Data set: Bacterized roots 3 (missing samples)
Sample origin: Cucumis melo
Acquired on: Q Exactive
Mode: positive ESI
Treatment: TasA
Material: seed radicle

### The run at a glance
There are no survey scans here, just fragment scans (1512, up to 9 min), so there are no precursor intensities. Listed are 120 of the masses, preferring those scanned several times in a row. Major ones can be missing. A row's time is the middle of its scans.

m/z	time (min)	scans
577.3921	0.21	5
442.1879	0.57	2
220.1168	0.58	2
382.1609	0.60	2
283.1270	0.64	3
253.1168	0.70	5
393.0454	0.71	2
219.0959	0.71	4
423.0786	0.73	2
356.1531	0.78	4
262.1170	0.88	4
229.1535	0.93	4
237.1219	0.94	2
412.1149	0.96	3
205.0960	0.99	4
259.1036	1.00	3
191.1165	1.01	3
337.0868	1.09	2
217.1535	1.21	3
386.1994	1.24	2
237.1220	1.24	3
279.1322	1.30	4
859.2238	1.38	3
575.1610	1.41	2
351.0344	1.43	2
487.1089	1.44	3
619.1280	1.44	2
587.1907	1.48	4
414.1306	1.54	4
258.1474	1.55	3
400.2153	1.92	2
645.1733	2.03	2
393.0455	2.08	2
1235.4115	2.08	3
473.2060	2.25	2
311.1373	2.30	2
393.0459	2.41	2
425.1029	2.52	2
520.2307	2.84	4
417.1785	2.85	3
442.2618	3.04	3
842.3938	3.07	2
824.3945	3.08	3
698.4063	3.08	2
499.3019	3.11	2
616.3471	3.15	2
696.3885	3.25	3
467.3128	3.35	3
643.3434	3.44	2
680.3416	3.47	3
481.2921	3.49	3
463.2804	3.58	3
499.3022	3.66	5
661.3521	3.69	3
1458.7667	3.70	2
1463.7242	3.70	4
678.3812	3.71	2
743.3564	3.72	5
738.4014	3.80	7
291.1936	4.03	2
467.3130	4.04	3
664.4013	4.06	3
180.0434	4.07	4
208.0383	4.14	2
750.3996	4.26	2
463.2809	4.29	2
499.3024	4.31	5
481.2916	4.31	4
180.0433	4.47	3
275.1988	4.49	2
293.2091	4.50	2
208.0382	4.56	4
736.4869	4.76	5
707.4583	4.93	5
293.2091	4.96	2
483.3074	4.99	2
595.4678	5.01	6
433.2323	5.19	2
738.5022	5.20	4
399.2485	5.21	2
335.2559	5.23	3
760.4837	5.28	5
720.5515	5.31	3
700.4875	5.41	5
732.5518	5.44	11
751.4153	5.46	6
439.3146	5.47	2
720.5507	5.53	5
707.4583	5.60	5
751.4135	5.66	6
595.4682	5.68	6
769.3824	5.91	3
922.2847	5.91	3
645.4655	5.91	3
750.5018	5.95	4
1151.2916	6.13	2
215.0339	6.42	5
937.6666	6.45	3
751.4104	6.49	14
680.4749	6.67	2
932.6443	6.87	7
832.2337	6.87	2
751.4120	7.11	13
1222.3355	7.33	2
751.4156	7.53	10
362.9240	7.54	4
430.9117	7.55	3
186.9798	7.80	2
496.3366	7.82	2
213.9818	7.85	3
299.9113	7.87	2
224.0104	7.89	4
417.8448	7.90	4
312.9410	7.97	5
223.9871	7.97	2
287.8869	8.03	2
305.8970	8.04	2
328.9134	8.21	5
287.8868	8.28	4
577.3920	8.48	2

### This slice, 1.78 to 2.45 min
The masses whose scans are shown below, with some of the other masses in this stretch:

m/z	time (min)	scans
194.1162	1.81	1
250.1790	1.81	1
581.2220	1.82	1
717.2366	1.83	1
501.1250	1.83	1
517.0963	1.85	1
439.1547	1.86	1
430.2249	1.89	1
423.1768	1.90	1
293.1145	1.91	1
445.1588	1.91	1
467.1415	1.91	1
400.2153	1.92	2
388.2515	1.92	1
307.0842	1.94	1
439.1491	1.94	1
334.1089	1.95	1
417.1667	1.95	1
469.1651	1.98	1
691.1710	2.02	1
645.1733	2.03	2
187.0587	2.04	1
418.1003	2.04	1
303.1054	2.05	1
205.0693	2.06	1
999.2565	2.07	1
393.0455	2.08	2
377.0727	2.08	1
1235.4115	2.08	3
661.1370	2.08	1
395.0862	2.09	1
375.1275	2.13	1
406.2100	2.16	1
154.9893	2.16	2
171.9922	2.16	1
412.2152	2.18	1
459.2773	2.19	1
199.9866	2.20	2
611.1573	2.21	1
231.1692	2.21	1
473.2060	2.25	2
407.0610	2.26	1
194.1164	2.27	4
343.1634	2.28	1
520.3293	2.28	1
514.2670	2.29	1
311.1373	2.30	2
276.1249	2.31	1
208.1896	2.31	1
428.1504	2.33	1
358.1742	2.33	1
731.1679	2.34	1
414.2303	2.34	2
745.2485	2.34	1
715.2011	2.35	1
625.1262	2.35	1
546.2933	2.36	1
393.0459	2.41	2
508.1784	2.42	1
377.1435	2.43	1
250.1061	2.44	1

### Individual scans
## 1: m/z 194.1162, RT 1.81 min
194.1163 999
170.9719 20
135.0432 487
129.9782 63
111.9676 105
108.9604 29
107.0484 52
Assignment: Composition C11H16NO2+; not identified further. A better scan would help confirm this.
Chance of each structure for C11H16NO2 [M]+: 33% (4-carboxyphenyl)methyl-trimethylazanium, C[N+](C)(C)Cc1ccc(C(=O)O)cc1; 67% something else
Peak assignments: 194.1163 = C11H16NO2+ precursor; 135.0432 = C8H7O2+ (C3H9N lost); 107.0484 = C7H7O+ (C4H9NO lost)

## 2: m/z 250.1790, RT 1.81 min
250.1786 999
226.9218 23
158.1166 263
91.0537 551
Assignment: Ion C15H24NO2+, likely [M]+ of C15H24NO2; structure open. Likely class: Benzene and substituted derivatives.
Chance of each structure for C15H24NO2 [M]+: 23% C[N+](C)(CCCCCC(=O)O)Cc1ccccc1 (in silico); 77% something else
Peak assignments: 250.1786 = C15H24NO2+ precursor; 158.1166 = C8H16NO2+ (C7H8 lost); 91.0537 = C7H7+ (C8H17NO2 lost)

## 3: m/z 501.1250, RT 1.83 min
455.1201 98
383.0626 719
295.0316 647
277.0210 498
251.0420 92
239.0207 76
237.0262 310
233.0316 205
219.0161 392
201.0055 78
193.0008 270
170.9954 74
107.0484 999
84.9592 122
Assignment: Reads as metal adduct ion.

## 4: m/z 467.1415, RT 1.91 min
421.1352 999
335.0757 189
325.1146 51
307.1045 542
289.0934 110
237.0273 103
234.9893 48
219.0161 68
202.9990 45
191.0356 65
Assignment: Reads as metal adduct ion.

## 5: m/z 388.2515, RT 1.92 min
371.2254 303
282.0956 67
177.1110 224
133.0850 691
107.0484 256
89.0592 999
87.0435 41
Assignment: [M+NH4]+ of C16H34O9, probably Octaethylene glycol, OCCOCCOCCOCCOCCOCCOCCOCCO. Likely class: Organooxygen compounds.
Chance of each structure for C16H34O9 [M+NH4]+: 90% Octaethylene glycol, OCCOCCOCCOCCOCCOCCOCCOCCO; 10% something else
Peak assignments: 371.2254 = C16H35O9+ (NH3 lost); 177.1110 = C8H17O4+ (*CCOCCOCCOCCO); 133.0850 = C6H13O3+ (*CCOCCOCCO); 107.0484 = C7H7O+; 89.0592 = C4H9O2+ (*CCOCCO); 87.0435 = C4H7O2+

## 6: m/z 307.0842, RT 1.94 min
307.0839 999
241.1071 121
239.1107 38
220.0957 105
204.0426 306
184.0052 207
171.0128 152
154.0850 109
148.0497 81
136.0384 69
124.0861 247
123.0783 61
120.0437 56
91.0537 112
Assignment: [M+H]+ of C13H14N4O3S; best candidate, uncertain: Cc1cc(C)nc(NS(=O)(=O)c2ccc(NC=O)cc2)n1. Likely class: Benzene and substituted derivatives.
Chance of each structure for C13H14N4O3S [M+H]+: 69% Cc1cc(C)nc(NS(=O)(=O)c2ccc(NC=O)cc2)n1; 31% something else
Peak assignments: 307.0839 = C13H15N4O3S+ precursor; 241.1071 = C13H13N4O+ (H2O2S lost); 220.0957 = C12H14NO3+ (CHN3S lost); 204.0426 = C6H10N3O3S+ (C7H5N lost); 184.0052 = C7H6NO3S+ (C6H9N3 lost); 154.0850 = C8H12NO2+ (C5H3N3OS lost); 148.0497 = C7H6N3O+ (C6H9NO2S lost); 136.0384 = C7H6NO2+ (C6H9N3OS lost); 124.0861 = C6H10N3+ (C7H5NO3S lost); 123.0783 = C6H9N3+•; 120.0437 = C7H6NO+ (C6H9N3O2S lost); 91.0537 = C7H7+

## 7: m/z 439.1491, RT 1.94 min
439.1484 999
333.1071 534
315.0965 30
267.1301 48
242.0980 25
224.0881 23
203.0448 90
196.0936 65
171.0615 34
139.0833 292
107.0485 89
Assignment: Ion C18H28N2NaO7S+, likely [M+Na]+ of C18H28N2O7S; structure open.
Chance of each structure for C18H28N2O7S [M+Na]+: 21% CC(C)(CO)C(O)C(=O)NCCC(=O)NCCS(=O)(=O)Cc1ccc(O)cc1 (in silico); 79% something else
Peak assignments: 439.1484 = C18H28N2NaO7S+ precursor; 333.1071 = C11H22N2NaO6S+ (C7H6O lost); 315.0965 = C11H20N2NaO5S+ (C7H8O2 lost); 267.1301 = C11H20N2NaO4+ (C7H8O3S lost); 224.0881 = C9H15NNaO4+; 196.0936 = C8H15NNaO3+; 171.0615 = C6H12NaO4+; 139.0833 = C5H12N2NaO+; 107.0485 = C7H7O+

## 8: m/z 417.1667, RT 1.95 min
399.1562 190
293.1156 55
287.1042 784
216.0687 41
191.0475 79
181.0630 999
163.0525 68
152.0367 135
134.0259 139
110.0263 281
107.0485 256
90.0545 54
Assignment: Appears at about the same time as scan 7, and together they fit one molecule, C18H28N2O7S, as [M+Na]+ there and [M+H]+ here. The ion is then C18H29N2O7S+.
Peak assignments: 399.1562 = C18H27N2O6S+ (H2O lost); 293.1156 = C11H21N2O5S+ (C7H8O2 lost); 287.1042 = C12H19N2O4S+ (C6H10O3 lost); 152.0367 = C4H10NO3S+; 134.0259 = C4H8NO2S+; 110.0263 = C2H8NO2S+; 107.0485 = C7H7O+; 90.0545 = C3H8NO2+

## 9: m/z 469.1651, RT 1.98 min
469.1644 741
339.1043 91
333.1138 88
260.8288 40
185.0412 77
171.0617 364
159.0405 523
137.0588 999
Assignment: [M+Na]+ of C20H30O11; probably CCC(C)(O)C(O)C(=O)OCc1ccc(OC2OC(CO)C(O)C(O)C2O)c(OC)c1 or a near isomer. Likely class: Organooxygen compounds.
Chance of each structure for C20H30O11 [M+Na]+: 23% CCC(C)(O)C(O)C(=O)OCc1ccc(OC2OC(CO)C(O)C(O)C2O)c(OC)c1; 77% something else
Peak assignments: 469.1644 = C20H30NaO11+ precursor; 339.1043 = C16H19O8+; 333.1138 = C12H22NaO9+ (C8H8O2 lost); 185.0412 = C6H10NaO5+; 171.0617 = C6H12NaO4+; 159.0405 = C8H8NaO2+; 137.0588 = C8H9O2+

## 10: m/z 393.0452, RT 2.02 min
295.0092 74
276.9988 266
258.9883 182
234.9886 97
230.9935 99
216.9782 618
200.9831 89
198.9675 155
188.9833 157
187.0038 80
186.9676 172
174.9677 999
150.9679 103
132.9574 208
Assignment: Probably not a sample metabolite as such: iron adduct ion, FeC13H21O10+.

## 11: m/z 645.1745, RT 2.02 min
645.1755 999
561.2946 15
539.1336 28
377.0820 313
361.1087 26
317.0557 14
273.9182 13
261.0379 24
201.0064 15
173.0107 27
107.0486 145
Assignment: Ion formula probably C29H34NaO15+.
Peak assignments: 645.1755 = C29H34NaO15+ precursor; 539.1336 = C22H28NaO14+ (C7H6O lost); 377.0820 = C16H18NaO9+; 361.1087 = C13H22NaO10+; 261.0379 = C13H9O6+; 107.0486 = C7H7O+

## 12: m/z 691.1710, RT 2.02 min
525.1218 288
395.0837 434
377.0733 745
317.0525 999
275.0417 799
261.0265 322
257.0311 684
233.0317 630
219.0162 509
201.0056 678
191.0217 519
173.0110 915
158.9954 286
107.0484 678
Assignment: Fragments with one fitting formula: 107.0484 C7H7O+.

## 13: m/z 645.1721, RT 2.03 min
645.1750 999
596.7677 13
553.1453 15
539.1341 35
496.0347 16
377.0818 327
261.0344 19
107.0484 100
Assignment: Ion formula probably C29H34NaO15+.
Peak assignments: 645.1750 = C29H34NaO15+ precursor; 539.1341 = C22H28NaO14+ (C7H6O lost); 377.0818 = C16H18NaO9+; 261.0344 = C11H10NaO6+; 107.0484 = C7H7O+

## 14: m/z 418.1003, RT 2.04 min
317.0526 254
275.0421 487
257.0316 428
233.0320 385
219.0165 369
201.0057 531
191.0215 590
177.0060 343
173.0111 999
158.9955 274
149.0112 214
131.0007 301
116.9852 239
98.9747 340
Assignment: Reads as metal adduct ion.

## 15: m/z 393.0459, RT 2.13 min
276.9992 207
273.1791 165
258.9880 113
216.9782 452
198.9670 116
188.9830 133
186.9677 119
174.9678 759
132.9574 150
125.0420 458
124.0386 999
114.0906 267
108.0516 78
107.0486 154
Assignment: Probably not a sample metabolite as such: iron adduct ion, FeC13H21O10+. A better scan would help confirm this.

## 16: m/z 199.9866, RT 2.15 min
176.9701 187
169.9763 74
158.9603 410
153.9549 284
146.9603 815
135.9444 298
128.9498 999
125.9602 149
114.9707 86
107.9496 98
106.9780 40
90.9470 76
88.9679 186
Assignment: Reads as inorganic or metal-containing ion.

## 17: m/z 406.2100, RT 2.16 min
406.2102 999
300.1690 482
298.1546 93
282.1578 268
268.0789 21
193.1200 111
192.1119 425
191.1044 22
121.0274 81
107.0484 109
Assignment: Ion C24H28N3O3+, likely [M+H]+ of C24H27N3O3; structure open.
Chance of each structure for C24H27N3O3 [M+H]+: 49% Oc1ccccc1CN1CN(Cc2ccccc2O)CN(Cc2ccccc2O)C1; 51% something else
Peak assignments: 406.2102 = C24H28N3O3+ precursor; 300.1690 = C17H22N3O2+ (C7H6O lost); 298.1546 = C19H22O3+•; 282.1578 = C17H20N3O+ (C7H8O2 lost); 193.1200 = C10H15N3O+•; 192.1119 = C10H14N3O+; 121.0274 = C7H5O2+; 107.0484 = C7H7O+

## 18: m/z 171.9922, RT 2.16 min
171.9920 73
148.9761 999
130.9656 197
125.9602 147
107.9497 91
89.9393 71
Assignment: Reads as inorganic or metal-containing ion.

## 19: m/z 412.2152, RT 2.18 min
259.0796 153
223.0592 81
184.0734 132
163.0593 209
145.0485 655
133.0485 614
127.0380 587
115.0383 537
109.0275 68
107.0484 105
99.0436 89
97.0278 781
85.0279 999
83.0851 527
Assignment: [M+NH4]+ of C17H30O10; probably 3-Hexenylvicianoside, CCC=CCCOC1OC(COC2OCC(O)C(O)C2O)C(O)C(O)C1O or a near isomer. Likely class: Fatty Acyls.
Chance of each structure for C17H30O10 [M+NH4]+: 40% 3-Hexenylvicianoside, CCC=CCCOC1OC(COC2OCC(O)C(O)C2O)C(O)C(O)C1O; 9% CCC=CCCOC1OC(COC2OC(CO)C(O)C2O)C(O)C(O)C1O; 4% CCC=CCCOC1OC(COC2OCC(O)(CO)C2O)C(O)C(O)C1O; 47% something else
Peak assignments: 223.0592 = C11H11O5+; 163.0593 = C6H11O5+; 145.0485 = C6H9O4+; 133.0485 = C5H9O4+; 127.0380 = C6H7O3+; 115.0383 = C5H7O3+; 109.0275 = C6H5O2+; 107.0484 = C7H7O+; 99.0436 = C5H7O2+; 97.0278 = C5H5O2+; 85.0279 = C4H5O2+; 83.0851 = C6H11+

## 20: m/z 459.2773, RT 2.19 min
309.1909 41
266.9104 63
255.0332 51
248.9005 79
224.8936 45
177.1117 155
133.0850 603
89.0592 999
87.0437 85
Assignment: [M+H]+ of C20H42O11, probably decaethylene glycol, OCCOCCOCCOCCOCCOCCOCCOCCOCCOCCO. Likely class: Organooxygen compounds.
Chance of each structure for C20H42O11 [M+H]+: 90% decaethylene glycol, OCCOCCOCCOCCOCCOCCOCCOCCOCCOCCO; 10% something else
Peak assignments: 177.1117 = C8H17O4+ (*CCOCCOCCOCCO); 133.0850 = C6H13O3+ (*CCOCCOCCO); 89.0592 = C4H9O2+ (*CCOCCO); 87.0437 = C4H7O2+

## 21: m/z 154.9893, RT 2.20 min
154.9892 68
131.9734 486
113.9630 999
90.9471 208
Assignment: Reads as inorganic or metal-containing ion.

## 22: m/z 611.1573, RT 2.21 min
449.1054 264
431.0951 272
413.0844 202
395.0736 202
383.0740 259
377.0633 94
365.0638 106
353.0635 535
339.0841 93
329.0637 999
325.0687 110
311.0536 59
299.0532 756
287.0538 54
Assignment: Composition C27H31O16+; not identified further. Likely class: Flavonoids.
Peak assignments: 449.1054 = C21H21O11+ (C6H10O5 lost); 431.0951 = C21H19O10+ (C6H12O6 lost); 413.0844 = C21H17O9+ (C6H14O7 lost); 383.0740 = C20H15O8+; 353.0635 = C19H13O7+; 339.0841 = C19H15O6+; 329.0637 = C17H13O7+; 325.0687 = C18H13O6+; 311.0536 = C17H11O6+; 299.0532 = C16H11O6+; 287.0538 = C15H11O6+

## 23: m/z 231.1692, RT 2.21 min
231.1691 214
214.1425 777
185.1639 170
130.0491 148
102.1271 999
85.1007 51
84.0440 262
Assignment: [M+H]+ of C11H22N2O3; best candidate, uncertain: 2-amino-5-(hexylamino)-5-oxopentanoic acid, CCCCCCNC(=O)CCC(N)C(=O)O. Likely class: Carboxylic acids and derivatives.
Chance of each structure for C11H22N2O3 [M+H]+: 56% 2-amino-5-(hexylamino)-5-oxopentanoic acid, CCCCCCNC(=O)CCC(N)C(=O)O; 44% something else
Peak assignments: 231.1691 = C11H23N2O3+ precursor; 214.1425 = C11H20NO3+ (NH3 lost); 185.1639 = C10H21N2O+ (CH2O2 lost); 130.0491 = C5H8NO3+ (C6H15N lost); 102.1271 = C6H16N+ (C5H7NO3 lost); 85.1007 = C6H13+ (C5H10N2O3 lost); 84.0440 = C4H6NO+ (C7H17NO2 lost)

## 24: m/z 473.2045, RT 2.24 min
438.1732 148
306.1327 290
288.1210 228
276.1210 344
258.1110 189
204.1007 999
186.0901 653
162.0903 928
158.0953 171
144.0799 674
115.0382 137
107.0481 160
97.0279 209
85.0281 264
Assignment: Ranked ion formulas (unconfirmed): C28H29N2O5+, score 0.89. Top candidate: [M+H]+ of C28H28N2O5. Under C28H29N2O5+: peaks explained: 306.1327 C16H20NO5+, 288.1210 C16H18NO4+, 276.1210 C15H18NO4+, 258.1110 C15H16NO3+, 204.1007 C12H14NO2+, 186.0901 C12H12NO+, 162.0903 C10H12NO+, 158.0953 C11H12N+, 144.0799 C10H10N+, 115.0382 C5H7O3+, 107.0481 C7H7O+, 97.0279 C5H5O2+, 85.0281 C4H5O2+.

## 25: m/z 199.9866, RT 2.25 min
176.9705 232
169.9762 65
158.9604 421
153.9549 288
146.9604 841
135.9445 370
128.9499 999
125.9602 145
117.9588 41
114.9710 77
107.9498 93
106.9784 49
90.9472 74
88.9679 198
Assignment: Reads as inorganic or metal-containing ion.

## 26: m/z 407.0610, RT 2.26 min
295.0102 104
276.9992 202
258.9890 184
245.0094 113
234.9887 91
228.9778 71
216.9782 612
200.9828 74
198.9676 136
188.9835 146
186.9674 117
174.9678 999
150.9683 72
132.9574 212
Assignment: Reads as inorganic or metal-containing ion.

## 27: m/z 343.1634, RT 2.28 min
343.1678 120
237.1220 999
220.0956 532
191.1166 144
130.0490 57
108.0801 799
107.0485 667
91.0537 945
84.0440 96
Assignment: Ion C19H23N2O4+, likely [M+H]+ of C19H22N2O4; structure open. Likely class: Carboxylic acids and derivatives.
Chance of each structure for C19H22N2O4 [M+H]+: 13% O=C(CCC(NCc1ccccc1O)C(=O)O)NCc1ccccc1 (in silico); 87% something else
Peak assignments: 237.1220 = C12H17N2O3+ (C7H6O lost); 220.0956 = C12H14NO3+ (C7H9NO lost); 191.1166 = C11H15N2O+ (C8H8O3 lost); 130.0490 = C5H8NO3+; 108.0801 = C7H10N+; 107.0485 = C7H7O+; 91.0537 = C7H7+; 84.0440 = C4H6NO+

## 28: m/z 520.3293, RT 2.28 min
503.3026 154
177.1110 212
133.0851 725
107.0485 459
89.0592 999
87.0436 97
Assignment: Tentative: undecaethylene glycol (C22H46O12, [M+NH4]+), OCCOCCOCCOCCOCCOCCOCCOCCOCCOCCOCCO, or a close isomer. Belongs to Organic oxygen compounds / Organooxygen compounds.
Peak assignments: 503.3026 = C22H47O12+ (NH3 lost); 177.1110 = C8H17O4+; 133.0851 = C6H13O3+; 89.0592 = C4H9O2+; 87.0436 = C4H7O2+

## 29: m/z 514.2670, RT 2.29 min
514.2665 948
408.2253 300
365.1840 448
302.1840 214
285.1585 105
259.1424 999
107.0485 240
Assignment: Ion C31H36N3O4+, likely [M+H]+ of C31H35N3O4; structure open.
Peak assignments: 514.2665 = C31H36N3O4+ precursor; 408.2253 = C24H30N3O3+ (C7H6O lost); 365.1840 = C22H25N2O3+ (C9H11NO lost); 302.1840 = C17H24N3O2+; 285.1585 = C17H21N2O2+; 259.1424 = C15H19N2O2+; 107.0485 = C7H7O+

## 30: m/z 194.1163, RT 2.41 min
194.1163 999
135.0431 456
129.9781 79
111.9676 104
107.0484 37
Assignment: Composition C11H16NO2+; not identified further. A better scan would help confirm this.
Chance of each structure for C11H16NO2 [M]+: 33% (4-carboxyphenyl)methyl-trimethylazanium, C[N+](C)(C)Cc1ccc(C(=O)O)cc1; 67% something else
Peak assignments: 194.1163 = C11H16NO2+ precursor; 135.0431 = C8H7O2+ (C3H9N lost); 107.0484 = C7H7O+ (C4H9NO lost)

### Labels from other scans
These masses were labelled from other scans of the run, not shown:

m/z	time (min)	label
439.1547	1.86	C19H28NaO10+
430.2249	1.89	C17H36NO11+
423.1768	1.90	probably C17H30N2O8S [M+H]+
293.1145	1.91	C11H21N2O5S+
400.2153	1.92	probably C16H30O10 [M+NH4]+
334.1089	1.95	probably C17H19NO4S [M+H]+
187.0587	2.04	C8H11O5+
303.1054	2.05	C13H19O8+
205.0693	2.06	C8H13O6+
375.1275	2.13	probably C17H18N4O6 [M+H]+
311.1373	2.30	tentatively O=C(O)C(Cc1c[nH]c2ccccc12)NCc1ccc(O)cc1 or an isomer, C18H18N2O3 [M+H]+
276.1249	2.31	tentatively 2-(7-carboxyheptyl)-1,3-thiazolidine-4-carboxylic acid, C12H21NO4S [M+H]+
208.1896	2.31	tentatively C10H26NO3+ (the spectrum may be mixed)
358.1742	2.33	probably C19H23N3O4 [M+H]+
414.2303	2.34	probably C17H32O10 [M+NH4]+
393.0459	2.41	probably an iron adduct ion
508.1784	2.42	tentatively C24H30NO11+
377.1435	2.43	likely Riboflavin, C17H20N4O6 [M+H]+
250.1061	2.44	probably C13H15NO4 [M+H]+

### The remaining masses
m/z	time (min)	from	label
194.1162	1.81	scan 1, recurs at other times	probably C11H16NO2+ (perhaps background, or a peak's tail)
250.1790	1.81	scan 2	probably C15H24NO2 [M]+
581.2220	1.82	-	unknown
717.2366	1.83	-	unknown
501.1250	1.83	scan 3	probably a metal adduct ion
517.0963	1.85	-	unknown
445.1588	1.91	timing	probably [M+Na]+ of the molecule that gives 423.1768 (C17H30N2O8S)
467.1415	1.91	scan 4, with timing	probably [M+2Na-H]+ of the molecule that gives 423.1768 (C17H30N2O8S)
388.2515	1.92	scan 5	likely Octaethylene glycol, C16H34O9 [M+NH4]+, usually a lab contaminant
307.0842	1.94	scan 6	tentatively Cc1cc(C)nc(NS(=O)(=O)c2ccc(NC=O)cc2)n1, C13H14N4O3S [M+H]+
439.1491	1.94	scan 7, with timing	probably [M+Na]+ of the molecule that gives 417.1667 (C18H28N2O7S)
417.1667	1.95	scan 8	probably C18H28N2O7S [M+H]+
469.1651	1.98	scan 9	likely CCC(C)(O)C(O)C(=O)OCc1ccc(OC2OC(CO)C(O)C(O)C2O)c(OC)c1 or an isomer, C20H30O11 [M+Na]+
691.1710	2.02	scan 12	unknown
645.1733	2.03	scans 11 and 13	tentatively C29H34NaO15+
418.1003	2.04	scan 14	probably a metal adduct ion
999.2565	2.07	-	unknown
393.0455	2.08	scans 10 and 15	probably an iron adduct ion
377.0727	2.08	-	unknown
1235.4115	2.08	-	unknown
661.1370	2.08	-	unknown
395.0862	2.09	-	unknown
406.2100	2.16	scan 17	probably C24H27N3O3 [M+H]+
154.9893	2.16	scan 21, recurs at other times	probably an inorganic or metal-containing ion (perhaps background, or a peak's tail)
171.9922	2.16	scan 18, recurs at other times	probably an inorganic or metal-containing ion (perhaps background, or a peak's tail)
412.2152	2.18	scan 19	likely 3-Hexenylvicianoside or an isomer, C17H30O10 [M+NH4]+
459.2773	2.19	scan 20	likely decaethylene glycol, C20H42O11 [M+H]+, usually a lab contaminant
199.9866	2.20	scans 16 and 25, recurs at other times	probably an inorganic or metal-containing ion (perhaps background, or a peak's tail)
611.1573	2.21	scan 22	C27H31O16+
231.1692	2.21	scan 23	tentatively 2-amino-5-(hexylamino)-5-oxopentanoic acid, C11H22N2O3 [M+H]+
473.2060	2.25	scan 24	unknown
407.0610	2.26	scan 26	probably an inorganic or metal-containing ion
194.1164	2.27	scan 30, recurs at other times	probably C11H16NO2+ (perhaps background, or a peak's tail)
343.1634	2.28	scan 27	probably C19H22N2O4 [M+H]+
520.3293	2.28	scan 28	tentatively undecaethylene glycol or an isomer, C22H46O12 [M+NH4]+, usually a lab contaminant
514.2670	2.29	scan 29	probably C31H35N3O4 [M+H]+
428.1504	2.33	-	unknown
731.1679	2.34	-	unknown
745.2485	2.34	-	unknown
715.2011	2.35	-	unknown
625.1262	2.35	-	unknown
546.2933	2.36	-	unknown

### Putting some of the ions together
- At 1.90 min, 3 masses probably come from one molecule, C17H30N2O8S: 423.1768 [M+H]+, 445.1588 [M+Na]+ and 467.1415 [M+2Na-H]+.
- At 1.95 min, 2 masses probably come from one molecule, C18H28N2O7S: 417.1667 [M+H]+ and 439.1491 [M+Na]+.